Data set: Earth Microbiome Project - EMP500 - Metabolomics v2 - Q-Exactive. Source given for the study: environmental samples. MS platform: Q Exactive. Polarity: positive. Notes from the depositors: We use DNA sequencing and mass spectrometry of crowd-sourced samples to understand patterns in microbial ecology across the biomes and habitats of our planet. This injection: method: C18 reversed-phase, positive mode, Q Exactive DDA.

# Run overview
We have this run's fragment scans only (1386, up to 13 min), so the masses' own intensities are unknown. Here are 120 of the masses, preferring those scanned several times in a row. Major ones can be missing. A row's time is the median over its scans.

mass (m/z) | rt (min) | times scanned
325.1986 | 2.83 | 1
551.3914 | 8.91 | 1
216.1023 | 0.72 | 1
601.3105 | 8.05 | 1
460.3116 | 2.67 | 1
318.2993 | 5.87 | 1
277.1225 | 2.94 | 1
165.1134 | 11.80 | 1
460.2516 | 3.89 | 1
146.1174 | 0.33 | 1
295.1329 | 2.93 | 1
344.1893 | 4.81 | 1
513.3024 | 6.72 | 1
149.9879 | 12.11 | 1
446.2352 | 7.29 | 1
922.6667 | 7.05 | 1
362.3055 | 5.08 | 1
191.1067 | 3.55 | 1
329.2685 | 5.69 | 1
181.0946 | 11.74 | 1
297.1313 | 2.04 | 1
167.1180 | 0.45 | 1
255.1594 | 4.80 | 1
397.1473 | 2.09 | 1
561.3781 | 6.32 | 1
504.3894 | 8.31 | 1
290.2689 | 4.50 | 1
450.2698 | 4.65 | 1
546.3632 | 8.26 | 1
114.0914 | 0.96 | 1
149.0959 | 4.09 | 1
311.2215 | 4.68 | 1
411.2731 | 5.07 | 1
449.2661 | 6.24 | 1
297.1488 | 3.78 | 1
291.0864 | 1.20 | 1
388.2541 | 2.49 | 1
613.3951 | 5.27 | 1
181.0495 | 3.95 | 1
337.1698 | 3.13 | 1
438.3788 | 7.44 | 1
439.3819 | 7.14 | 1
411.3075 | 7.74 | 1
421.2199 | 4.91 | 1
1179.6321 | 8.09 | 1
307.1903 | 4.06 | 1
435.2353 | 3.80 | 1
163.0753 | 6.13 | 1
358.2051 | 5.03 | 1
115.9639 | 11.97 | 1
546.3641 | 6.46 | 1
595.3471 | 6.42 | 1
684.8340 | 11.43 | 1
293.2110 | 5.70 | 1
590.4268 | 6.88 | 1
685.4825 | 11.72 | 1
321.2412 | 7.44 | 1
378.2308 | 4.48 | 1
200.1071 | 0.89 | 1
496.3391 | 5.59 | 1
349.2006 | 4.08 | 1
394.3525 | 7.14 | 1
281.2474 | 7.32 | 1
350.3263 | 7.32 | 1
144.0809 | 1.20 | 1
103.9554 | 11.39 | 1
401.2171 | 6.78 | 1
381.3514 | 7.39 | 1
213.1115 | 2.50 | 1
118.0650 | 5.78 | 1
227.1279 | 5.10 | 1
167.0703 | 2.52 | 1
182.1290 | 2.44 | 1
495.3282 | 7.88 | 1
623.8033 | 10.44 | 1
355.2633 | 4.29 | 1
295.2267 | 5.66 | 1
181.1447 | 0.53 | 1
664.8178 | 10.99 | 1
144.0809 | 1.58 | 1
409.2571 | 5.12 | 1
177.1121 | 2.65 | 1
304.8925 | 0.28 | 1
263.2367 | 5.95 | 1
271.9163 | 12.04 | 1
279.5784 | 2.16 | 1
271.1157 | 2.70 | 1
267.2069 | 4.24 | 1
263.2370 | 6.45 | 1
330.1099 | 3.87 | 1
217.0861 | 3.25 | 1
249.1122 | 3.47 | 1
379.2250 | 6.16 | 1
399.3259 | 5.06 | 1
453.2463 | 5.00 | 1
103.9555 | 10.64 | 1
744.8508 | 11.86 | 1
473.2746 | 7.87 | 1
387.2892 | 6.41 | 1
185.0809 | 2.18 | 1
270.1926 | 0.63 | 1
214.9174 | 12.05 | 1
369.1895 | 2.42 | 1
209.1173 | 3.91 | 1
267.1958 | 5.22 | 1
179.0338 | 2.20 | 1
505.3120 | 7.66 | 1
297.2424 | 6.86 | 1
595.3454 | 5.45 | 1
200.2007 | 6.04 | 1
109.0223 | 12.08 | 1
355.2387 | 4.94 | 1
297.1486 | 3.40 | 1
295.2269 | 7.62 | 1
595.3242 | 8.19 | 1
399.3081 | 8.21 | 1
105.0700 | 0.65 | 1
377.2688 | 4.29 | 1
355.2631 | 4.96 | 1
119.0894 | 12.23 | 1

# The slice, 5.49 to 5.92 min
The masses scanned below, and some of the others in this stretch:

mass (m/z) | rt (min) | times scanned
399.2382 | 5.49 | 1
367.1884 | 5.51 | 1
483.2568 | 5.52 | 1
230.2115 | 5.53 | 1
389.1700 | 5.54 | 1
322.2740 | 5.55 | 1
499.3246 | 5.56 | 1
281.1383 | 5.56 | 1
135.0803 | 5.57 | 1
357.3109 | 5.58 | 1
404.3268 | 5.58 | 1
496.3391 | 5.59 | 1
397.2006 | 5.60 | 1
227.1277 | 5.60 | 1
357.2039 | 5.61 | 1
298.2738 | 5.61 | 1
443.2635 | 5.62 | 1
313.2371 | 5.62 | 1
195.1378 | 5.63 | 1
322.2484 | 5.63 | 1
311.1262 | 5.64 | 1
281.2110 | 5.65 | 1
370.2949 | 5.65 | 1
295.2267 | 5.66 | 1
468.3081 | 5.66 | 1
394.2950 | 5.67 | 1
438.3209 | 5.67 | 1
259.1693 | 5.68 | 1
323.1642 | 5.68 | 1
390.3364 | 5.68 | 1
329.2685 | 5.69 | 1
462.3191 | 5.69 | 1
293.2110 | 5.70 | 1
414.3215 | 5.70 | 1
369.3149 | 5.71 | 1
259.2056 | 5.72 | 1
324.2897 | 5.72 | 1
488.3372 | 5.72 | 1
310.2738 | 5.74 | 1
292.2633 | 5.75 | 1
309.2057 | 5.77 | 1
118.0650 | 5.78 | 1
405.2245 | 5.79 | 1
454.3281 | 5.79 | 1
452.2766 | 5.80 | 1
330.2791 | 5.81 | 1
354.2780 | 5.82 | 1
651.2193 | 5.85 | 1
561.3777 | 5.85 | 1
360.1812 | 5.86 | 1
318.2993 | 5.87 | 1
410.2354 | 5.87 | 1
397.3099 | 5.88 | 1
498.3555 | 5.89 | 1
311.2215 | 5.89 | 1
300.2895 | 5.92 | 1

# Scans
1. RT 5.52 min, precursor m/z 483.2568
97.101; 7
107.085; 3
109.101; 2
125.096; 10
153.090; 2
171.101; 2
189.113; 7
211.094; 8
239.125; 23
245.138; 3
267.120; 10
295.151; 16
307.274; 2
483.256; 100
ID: C23H40NaO9+; most likely C23H40O9 as [M+Na]+. No structure assigned. Class: Glycerolipids.
Peaks:
  483.256 = precursor
  295.151 = C14H24NaO5+
  267.120 = C12H20NaO5+
  245.138 = C12H21O5+
  239.125 = C11H20NaO4+
  211.094 = C9H16NaO4+
  189.113 = C9H17O4+
  171.101 = C9H15O3+
  153.090 = C9H13O2+
  125.096 = C8H13O+
  109.101 = C8H13+
  107.085 = C8H11+
  97.101 = C7H13+
Ranked candidates for C23H40O9 [M+Na]+:
  CCOC(=O)CCCCCCCC(=O)OCC(CO)OC(=O)CCCCCCCC(=O)O (in silico): 0.07
  CCOC(=O)CCCCCCCC(=O)OCC(O)COC(=O)CCCCCCCC(=O)O (in silico): 0.03
  other: 0.90

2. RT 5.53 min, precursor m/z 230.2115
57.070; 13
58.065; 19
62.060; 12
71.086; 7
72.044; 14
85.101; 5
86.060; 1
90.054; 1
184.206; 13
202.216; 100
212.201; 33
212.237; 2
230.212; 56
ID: C13H28NO2+; most likely C13H27NO2 as [M+H]+. No structure assigned.
Peaks:
  230.212 = precursor
  212.201 = C13H26NO+ loss of H2O
  202.216 = C12H28NO+ loss of CO
  184.206 = C12H26N+ loss of CH2O2
  85.101 = C6H13+
  72.044 = C3H6NO+
  71.086 = C5H11+
  62.060 = C2H8NO+
  58.065 = C3H8N+
  57.070 = C4H9+

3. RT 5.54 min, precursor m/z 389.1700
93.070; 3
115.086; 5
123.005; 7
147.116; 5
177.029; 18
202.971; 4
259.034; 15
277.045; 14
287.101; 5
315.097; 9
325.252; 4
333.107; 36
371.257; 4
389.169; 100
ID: C16H31NaO7P+; most likely C16H31O7P as [M+Na]+. No structure assigned. This scan alone may not settle the call.
Peaks:
  389.169 = precursor
  333.107 = C12H23NaO7P+ loss of C4H8
  315.097 = C12H21NaO6P+ loss of C4H10O
  287.101 = C11H21NaO5P+
  277.045 = C8H15NaO7P+
  259.034 = C8H13NaO6P+
  202.971 = C4H5NaO6P+
  177.029 = C4H11NaO4P+
  147.116 = C11H15+
  123.005 = C4H4NaO3+
  93.070 = C7H9+

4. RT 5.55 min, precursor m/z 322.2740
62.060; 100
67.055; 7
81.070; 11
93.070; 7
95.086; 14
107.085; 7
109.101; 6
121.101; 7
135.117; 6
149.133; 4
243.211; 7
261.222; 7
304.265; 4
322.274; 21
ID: A weak lead: NAE 18:3, C20H35NO2, [M+H]+.
Peaks:
  322.274 = precursor
  261.222 = C18H29O+ loss of C2H7NO
  243.211 = C18H27+
  149.133 = C11H17+
  135.117 = C10H15+
  121.101 = C9H13+
  109.101 = C8H13+
  107.085 = C8H11+
  95.086 = C7H11+
  93.070 = C7H9+
  81.070 = C6H9+
  67.055 = C5H7+
  62.060 = C2H8NO+

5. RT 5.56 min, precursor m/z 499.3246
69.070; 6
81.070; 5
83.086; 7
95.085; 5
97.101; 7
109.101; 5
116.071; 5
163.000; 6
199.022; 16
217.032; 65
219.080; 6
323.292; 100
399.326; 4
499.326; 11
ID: Precursor loses C6H8O6 to 323.292. By mass alone: 97.101 C7H13+, 95.085 C7H11+, 83.086 C6H11+, 81.070 C6H9+, 69.070 C5H9+.

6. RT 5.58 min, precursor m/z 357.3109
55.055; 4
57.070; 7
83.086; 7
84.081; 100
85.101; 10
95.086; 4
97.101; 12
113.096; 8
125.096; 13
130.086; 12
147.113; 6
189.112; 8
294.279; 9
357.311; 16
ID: C20H41N2O3+; most likely C20H40N2O3 as [M+H]+. No structure assigned. Class: Carboxylic acids and derivatives.
Peaks:
  357.311 = precursor
  294.279 = C19H36NO+ loss of CH5NO2
  147.113 = C6H15N2O2+
  130.086 = C6H12NO2+
  125.096 = C8H13O+
  113.096 = C7H13O+
  97.101 = C7H13+
  85.101 = C6H13+
  84.081 = C5H10N+
  83.086 = C6H11+
  57.070 = C4H9+
  55.055 = C4H7+
Ranked candidates for C20H40N2O3 [M+H]+:
  N6-myristoyl lysine, CCCCCCCCCCCCCC(=O)NCCCCC(N)C(=O)O: 0.21
  Lys-C14:0, CCCCCCCCCCCCCC(=O)NC(CCCCN)C(=O)O: 0.05
  other: 0.74

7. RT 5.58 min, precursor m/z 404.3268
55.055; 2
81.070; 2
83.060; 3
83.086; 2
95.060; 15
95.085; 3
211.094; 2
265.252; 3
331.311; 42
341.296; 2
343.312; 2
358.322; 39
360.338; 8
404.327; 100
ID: Best ion formula, uncertain: C24H42N3O2+.
Peaks:
  404.327 = precursor
  360.338 = C23H42N3+ loss of CO2
  358.322 = C23H40N3+ loss of CH2O2
  343.312 = C23H39N2+ loss of CH3NO2
  341.296 = C23H37N2+ loss of CH5NO2
  331.311 = C22H39N2+ loss of C2H3NO2
  265.252 = C18H33O+
  95.085 = C7H11+
  95.060 = C5H7N2+
  83.086 = C6H11+
  83.060 = C4H7N2+
  81.070 = C6H9+
  55.055 = C4H7+

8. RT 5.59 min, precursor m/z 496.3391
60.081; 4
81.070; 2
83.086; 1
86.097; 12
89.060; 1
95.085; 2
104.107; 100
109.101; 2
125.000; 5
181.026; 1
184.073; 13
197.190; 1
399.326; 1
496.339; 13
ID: Tentative: LPC 16:0 (C24H51NO7P, [M]+). Branching and the place of the chain on the backbone are not determined. Compound class: lysophosphatidylcholine.
Peaks:
  496.339 = precursor
  184.073 = C5H15NO4P+
  125.000 = C2H6O4P+
  104.107 = C5H14NO+
  95.085 = C7H11+
  86.097 = C5H12N+
  83.086 = C6H11+
  81.070 = C6H9+
  60.081 = C3H10N+

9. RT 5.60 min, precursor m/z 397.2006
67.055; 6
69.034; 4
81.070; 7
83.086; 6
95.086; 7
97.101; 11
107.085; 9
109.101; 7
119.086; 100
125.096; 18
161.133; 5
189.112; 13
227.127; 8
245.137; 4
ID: Ion formula C24H29O5+; adduct and structure open. This scan alone may not settle the call.
Peaks:
  227.127 = C12H19O4+
  189.112 = C9H17O4+
  161.133 = C12H17+
  125.096 = C8H13O+
  119.086 = C9H11+
  109.101 = C8H13+
  107.085 = C8H11+
  97.101 = C7H13+
  95.086 = C7H11+
  83.086 = C6H11+
  81.070 = C6H9+
  69.034 = C4H5O+
  67.055 = C5H7+
Ranked candidates for C24H30O6 [M+H-H2O]+:
  Dimethyldibenzylidene sorbitol, Cc1ccc(C2OC3COC(c4ccc(C)c(C)c4)OC3C(C(O)CO)O2)cc1C: 0.17
  Cc1ccc(C)c(C2OC3COC(c4cc(C)ccc4C)OC3C(C(O)CO)O2)c1: 0.06
  other: 0.77

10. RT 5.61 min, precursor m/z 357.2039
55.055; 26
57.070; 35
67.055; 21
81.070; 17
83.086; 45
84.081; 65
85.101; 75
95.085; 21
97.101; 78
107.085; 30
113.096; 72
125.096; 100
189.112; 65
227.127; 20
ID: By mass alone: 125.096 C8H13O+, 113.096 C7H13O+, 107.085 C8H11+, 97.101 C7H13+, 95.085 C7H11+, 85.101 C6H13+, 84.081 C5H10N+, 83.086 C6H11+, 81.070 C6H9+, 67.055 C5H7+, 57.070 C4H9+, 55.055 C4H7+. Possible markers: 84.081 (lysine or pipecolate immonium).

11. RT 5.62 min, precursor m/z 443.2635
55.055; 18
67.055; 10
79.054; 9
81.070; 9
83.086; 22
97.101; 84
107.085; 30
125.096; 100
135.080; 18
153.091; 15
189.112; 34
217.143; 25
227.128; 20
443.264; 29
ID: Best ion formula, uncertain: C23H39O8+.
Peaks:
  443.264 = precursor
  227.128 = C12H19O4+
  217.143 = C11H21O4+
  189.112 = C9H17O4+
  153.091 = C9H13O2+
  135.080 = C9H11O+
  125.096 = C8H13O+
  107.085 = C8H11+
  97.101 = C7H13+
  83.086 = C6H11+
  81.070 = C6H9+
  79.054 = C6H7+
  67.055 = C5H7+
  55.055 = C4H7+

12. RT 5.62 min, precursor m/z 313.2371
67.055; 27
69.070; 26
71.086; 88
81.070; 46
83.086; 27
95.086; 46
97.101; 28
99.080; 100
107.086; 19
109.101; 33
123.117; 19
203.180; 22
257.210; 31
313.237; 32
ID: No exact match. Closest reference: MG 16:1 ([M+H-H2O]+ 311.2581), shifted by +1.9793 (+O -CH2). That gives C18H33O4+. The scaffold is a hypothesis.
Peaks:
  313.237 = precursor
  123.117 = C9H15+
  109.101 = C8H13+
  107.086 = C8H11+
  99.080 = C6H11O+
  97.101 = C7H13+
  95.086 = C7H11+
  83.086 = C6H11+
  81.070 = C6H9+
  71.086 = C5H11+
  69.070 = C5H9+
  67.055 = C5H7+

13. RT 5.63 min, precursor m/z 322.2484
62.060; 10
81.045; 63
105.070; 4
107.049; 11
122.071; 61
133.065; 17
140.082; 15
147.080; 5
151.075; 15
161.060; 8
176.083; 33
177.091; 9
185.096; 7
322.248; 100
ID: By mass alone: 151.075 C9H11O2+, 140.082 C6H10N3O+, 122.071 C6H8N3+, 107.049 C7H7O+, 105.070 C8H9+, 81.045 C4H5N2+, 62.060 C2H8NO+. Formula candidates: C18H32N3O2+ 0.35.

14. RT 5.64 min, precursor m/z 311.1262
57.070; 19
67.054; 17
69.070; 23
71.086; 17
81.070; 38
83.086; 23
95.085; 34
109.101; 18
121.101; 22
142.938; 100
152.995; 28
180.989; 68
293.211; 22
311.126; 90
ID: By mass alone: 121.101 C9H13+, 109.101 C8H13+, 95.085 C7H11+, 83.086 C6H11+, 81.070 C6H9+, 71.086 C5H11+, 69.070 C5H9+, 67.054 C5H7+.

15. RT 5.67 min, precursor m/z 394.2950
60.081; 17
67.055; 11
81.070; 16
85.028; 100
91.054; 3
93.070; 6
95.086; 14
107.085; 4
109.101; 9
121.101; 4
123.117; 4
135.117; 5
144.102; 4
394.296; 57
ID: Lipid: CAR 16:3 (C23H39NO4, [M+H]+).
Peaks:
  394.296 = precursor
  135.117 = C10H15+
  123.117 = C9H15+
  121.101 = C9H13+
  109.101 = C8H13+
  107.085 = C8H11+
  95.086 = C7H11+
  93.070 = C7H9+
  85.028 = C4H5O2+
  81.070 = C6H9+
  67.055 = C5H7+
  60.081 = C3H10N+

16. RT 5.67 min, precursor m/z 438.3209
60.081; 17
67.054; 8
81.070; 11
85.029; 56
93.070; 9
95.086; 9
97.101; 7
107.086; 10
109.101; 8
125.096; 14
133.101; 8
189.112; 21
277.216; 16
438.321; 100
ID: CAR 18:3;O, C25H43NO5, [M+H]+; acylcarnitine by its class-specific fragments. The places of the oxygens and of any double bond are not determined.
Peaks:
  438.321 = precursor
  277.216 = C18H29O2+
  189.112 = C9H17O4+
  133.101 = C10H13+
  125.096 = C8H13O+
  109.101 = C8H13+
  107.086 = C8H11+
  97.101 = C7H13+
  95.086 = C7H11+
  93.070 = C7H9+
  85.029 = C4H5O2+
  81.070 = C6H9+
  67.054 = C5H7+
  60.081 = C3H10N+

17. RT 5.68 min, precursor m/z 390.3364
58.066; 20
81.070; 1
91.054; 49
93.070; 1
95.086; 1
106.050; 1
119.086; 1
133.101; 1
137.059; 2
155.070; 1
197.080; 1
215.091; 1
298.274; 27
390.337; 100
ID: C25H44NO2+; most likely C25H44NO2 as [M]+. No structure assigned.
Peaks:
  390.337 = precursor
  298.274 = C18H36NO2+ loss of C7H8
  91.054 = C7H7+
  58.066 = C3H8N+
Ranked candidates for C25H44NO2 [M]+:
  C[N+](C)(CCCCCCCCCCCCCCCC(=O)O)Cc1ccccc1 (in silico): 0.20
  COC(=O)CCCCCCCCCCCCCC[N+](C)(C)Cc1ccccc1 (in silico): 0.03
  other: 0.77

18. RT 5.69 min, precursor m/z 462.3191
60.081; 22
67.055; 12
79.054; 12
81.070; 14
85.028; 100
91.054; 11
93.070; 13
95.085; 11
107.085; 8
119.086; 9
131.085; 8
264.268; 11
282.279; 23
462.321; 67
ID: A weak lead: CAR 20:5;O, C27H43NO5, [M+H]+.
Peaks:
  462.321 = precursor
  282.279 = C18H36NO+
  264.268 = C18H34N+
  131.085 = C10H11+
  119.086 = C9H11+
  107.085 = C8H11+
  95.085 = C7H11+
  93.070 = C7H9+
  91.054 = C7H7+
  85.028 = C4H5O2+
  81.070 = C6H9+
  79.054 = C6H7+
  67.055 = C5H7+
  60.081 = C3H10N+

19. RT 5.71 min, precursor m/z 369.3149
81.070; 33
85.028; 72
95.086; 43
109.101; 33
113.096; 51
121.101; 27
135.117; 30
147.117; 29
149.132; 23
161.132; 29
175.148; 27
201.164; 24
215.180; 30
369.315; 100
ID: Ion formula C26H41O+; adduct and structure open. Class: Steroids and steroid derivatives.
Peaks:
  369.315 = precursor
  215.180 = C16H23+
  201.164 = C15H21+
  175.148 = C13H19+
  161.132 = C12H17+
  149.132 = C11H17+
  147.117 = C11H15+
  135.117 = C10H15+
  121.101 = C9H13+
  113.096 = C7H13O+
  109.101 = C8H13+
  95.086 = C7H11+
  81.070 = C6H9+

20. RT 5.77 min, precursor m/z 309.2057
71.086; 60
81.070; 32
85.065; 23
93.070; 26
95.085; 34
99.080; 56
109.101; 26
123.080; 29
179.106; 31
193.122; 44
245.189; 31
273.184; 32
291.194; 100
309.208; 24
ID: Ion formula C18H29O4+; adduct and structure open.
Peaks:
  309.208 = precursor
  273.184 = C18H25O2+ loss of 2 H2O
  245.189 = C17H25O+ loss of CH2O2 + H2O
  193.122 = C12H17O2+
  179.106 = C11H15O2+
  123.080 = C8H11O+
  109.101 = C8H13+
  99.080 = C6H11O+
  95.085 = C7H11+
  93.070 = C7H9+
  85.065 = C5H9O+
  81.070 = C6H9+
  71.086 = C5H11+

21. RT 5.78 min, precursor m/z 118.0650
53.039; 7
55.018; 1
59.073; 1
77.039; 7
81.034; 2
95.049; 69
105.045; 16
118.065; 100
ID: Best ion formula, uncertain: C8H8N+.

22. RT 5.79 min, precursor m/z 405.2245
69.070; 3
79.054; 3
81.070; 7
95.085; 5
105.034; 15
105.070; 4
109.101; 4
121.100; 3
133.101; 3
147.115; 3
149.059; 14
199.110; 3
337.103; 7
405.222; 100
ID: By mass alone: 109.101 C8H13+, 105.070 C8H9+, 95.085 C7H11+, 81.070 C6H9+, 79.054 C6H7+, 69.070 C5H9+.

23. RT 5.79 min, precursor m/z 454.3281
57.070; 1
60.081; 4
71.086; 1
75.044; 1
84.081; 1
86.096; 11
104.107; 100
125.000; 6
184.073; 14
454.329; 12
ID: Likely the lipid LPC O-14:0 (C22H48NO6P, [M+H]+).
Peaks:
  454.329 = precursor
  184.073 = C5H15NO4P+
  125.000 = C2H6O4P+
  104.107 = C5H14NO+
  86.096 = C5H12N+

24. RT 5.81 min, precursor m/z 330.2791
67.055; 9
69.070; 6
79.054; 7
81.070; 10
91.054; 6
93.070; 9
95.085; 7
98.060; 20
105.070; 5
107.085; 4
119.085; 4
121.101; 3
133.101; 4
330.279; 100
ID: Ion formula C22H36NO+; adduct and structure open.
Peaks:
  330.279 = precursor
  133.101 = C10H13+
  121.101 = C9H13+
  119.085 = C9H11+
  107.085 = C8H11+
  105.070 = C8H9+
  98.060 = C5H8NO+
  95.085 = C7H11+
  93.070 = C7H9+
  91.054 = C7H7+
  81.070 = C6H9+
  79.054 = C6H7+
  69.070 = C5H9+
  67.055 = C5H7+

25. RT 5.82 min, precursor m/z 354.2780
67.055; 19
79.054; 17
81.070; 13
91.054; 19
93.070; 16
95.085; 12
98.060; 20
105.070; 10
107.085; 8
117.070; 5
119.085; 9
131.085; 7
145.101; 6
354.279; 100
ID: Best ion formula, uncertain: C24H36NO+.
Peaks:
  354.279 = precursor
  145.101 = C11H13+
  131.085 = C10H11+
  119.085 = C9H11+
  117.070 = C9H9+
  107.085 = C8H11+
  105.070 = C8H9+
  98.060 = C5H8NO+
  95.085 = C7H11+
  93.070 = C7H9+
  91.054 = C7H7+
  81.070 = C6H9+
  79.054 = C6H7+
  67.055 = C5H7+

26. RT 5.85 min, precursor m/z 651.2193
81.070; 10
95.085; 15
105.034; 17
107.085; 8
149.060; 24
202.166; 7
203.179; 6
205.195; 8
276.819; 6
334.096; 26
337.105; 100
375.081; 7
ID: Best ion formula, uncertain: C36H36NaO10+. This scan alone may not settle the call.
Peaks:
  337.105 = C18H18NaO5+
  334.096 = C22H15NaO2+•
  205.195 = C15H25+
  203.179 = C15H23+
  149.060 = C9H9O2+
  107.085 = C8H11+
  105.034 = C7H5O+
  95.085 = C7H11+
  81.070 = C6H9+

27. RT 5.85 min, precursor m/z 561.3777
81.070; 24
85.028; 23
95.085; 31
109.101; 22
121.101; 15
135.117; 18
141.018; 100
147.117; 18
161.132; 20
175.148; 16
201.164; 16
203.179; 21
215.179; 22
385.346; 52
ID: Best ion formula, uncertain: C33H53O7+.
Peaks:
  385.346 = C27H45O+
  215.179 = C16H23+
  203.179 = C15H23+
  201.164 = C15H21+
  175.148 = C13H19+
  161.132 = C12H17+
  147.117 = C11H15+
  141.018 = C6H5O4+
  135.117 = C10H15+
  121.101 = C9H13+
  109.101 = C8H13+
  95.085 = C7H11+
  85.028 = C4H5O2+
  81.070 = C6H9+

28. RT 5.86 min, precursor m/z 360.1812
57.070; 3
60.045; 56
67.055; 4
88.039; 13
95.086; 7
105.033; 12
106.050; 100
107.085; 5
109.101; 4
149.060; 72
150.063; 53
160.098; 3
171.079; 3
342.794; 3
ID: By mass alone: 106.050 C3H8NO3+, 95.086 C7H11+, 88.039 C3H6NO2+, 60.045 C2H6NO+. Formula candidates: C20H26NO5+ 0.43.

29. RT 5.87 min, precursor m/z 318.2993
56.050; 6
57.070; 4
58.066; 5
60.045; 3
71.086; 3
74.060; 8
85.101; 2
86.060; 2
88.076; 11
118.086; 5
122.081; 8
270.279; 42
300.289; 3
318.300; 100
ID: Tentatively N,N-bis(2-hydroxyethyl)tetradecan-1-amine oxide, CCCCCCCCCCCCCC[N+]([O-])(CCO)CCO or a related isomer (C18H39NO3, [M+H]+). Class: Organonitrogen compounds.
Peaks:
  318.300 = precursor
  300.289 = C18H38NO2+ loss of H2O
  270.279 = C17H36NO+ loss of CH4O2
  122.081 = C4H12NO3+
  118.086 = C5H12NO2+
  88.076 = C4H10NO+
  74.060 = C3H8NO+
  71.086 = C5H11+
  60.045 = C2H6NO+
  58.066 = C3H8N+
  57.070 = C4H9+
  56.050 = C3H6N+

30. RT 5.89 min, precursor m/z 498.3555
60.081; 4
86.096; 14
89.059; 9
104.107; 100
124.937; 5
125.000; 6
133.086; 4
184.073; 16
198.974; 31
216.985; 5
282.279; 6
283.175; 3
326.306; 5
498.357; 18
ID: C24H53NO7P+; most likely C24H52NO7P as [M+H]+. No structure assigned. Class: Glycerophospholipids.
Peaks:
  498.357 = precursor
  326.306 = C20H40NO2+
  282.279 = C18H36NO+
  184.073 = C5H15NO4P+
  125.000 = C2H6O4P+
  104.107 = C5H14NO+
  86.096 = C5H12N+
  60.081 = C3H10N+

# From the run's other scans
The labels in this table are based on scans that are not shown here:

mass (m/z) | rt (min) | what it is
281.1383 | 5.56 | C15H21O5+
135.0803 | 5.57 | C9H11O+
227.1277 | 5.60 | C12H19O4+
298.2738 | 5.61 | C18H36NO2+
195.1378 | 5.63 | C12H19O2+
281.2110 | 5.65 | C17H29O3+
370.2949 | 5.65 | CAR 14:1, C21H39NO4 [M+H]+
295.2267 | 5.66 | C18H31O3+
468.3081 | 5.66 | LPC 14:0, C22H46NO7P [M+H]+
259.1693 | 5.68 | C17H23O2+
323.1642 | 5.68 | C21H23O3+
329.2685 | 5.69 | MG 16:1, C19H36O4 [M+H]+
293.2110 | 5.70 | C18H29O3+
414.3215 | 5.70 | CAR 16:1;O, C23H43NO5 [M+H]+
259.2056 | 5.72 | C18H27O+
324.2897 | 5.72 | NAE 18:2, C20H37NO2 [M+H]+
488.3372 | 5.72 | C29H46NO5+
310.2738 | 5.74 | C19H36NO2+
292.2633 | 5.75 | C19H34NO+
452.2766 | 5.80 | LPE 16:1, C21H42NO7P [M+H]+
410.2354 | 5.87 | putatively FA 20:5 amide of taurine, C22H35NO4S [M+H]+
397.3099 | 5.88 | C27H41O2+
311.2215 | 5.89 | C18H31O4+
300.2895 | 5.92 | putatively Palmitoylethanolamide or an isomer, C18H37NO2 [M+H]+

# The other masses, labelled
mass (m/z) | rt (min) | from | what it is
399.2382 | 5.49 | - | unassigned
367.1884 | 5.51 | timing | probably [M+H]+ of the molecule that gives 389.1700 (C16H31O7P)
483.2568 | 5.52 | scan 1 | probably C23H40O9 [M+Na]+
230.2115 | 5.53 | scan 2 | probably C13H27NO2 [M+H]+
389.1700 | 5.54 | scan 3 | probably C16H31O7P [M+Na]+
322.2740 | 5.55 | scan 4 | tentatively NAE 18:3, C20H35NO2 [M+H]+
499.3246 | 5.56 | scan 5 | unassigned
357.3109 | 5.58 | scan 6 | probably C20H40N2O3 [M+H]+
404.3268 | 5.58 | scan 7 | tentatively C24H42N3O2+
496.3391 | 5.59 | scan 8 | tentatively LPC 16:0 or an isomer, C24H51NO7P [M]+
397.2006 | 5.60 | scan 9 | probably C24H29O5+
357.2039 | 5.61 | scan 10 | unassigned
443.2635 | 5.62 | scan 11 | tentatively C23H39O8+
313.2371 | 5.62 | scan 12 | C18H33O4+
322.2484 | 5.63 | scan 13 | unassigned
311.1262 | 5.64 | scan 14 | unassigned
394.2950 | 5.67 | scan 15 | CAR 16:3, C23H39NO4 [M+H]+
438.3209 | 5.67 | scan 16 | CAR 18:3;O, C25H43NO5 [M+H]+
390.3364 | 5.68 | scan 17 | probably C25H44NO2 [M]+
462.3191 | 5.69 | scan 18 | tentatively CAR 20:5;O, C27H43NO5 [M+H]+
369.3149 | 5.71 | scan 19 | C26H41O+
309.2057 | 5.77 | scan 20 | C18H29O4+
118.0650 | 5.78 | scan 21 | tentatively C8H8N+
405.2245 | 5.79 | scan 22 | unassigned
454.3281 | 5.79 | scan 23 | likely LPC O-14:0, C22H48NO6P [M+H]+
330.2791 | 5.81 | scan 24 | C22H36NO+
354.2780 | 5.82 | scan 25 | tentatively C24H36NO+
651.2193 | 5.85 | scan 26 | tentatively C36H36NaO10+
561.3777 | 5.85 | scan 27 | tentatively C33H53O7+
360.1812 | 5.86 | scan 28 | unassigned
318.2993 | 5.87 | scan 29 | tentatively N,N-bis(2-hydroxyethyl)tetradecan-1-amine oxide or an isomer, C18H39NO3 [M+H]+, usually a lab contaminant
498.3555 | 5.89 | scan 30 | probably C24H52NO7P [M+H]+

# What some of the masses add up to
- At 5.54 min, 2 masses probably come from one molecule, C16H31O7P: 389.1700 [M+Na]+ and 367.1884 [M+H]+.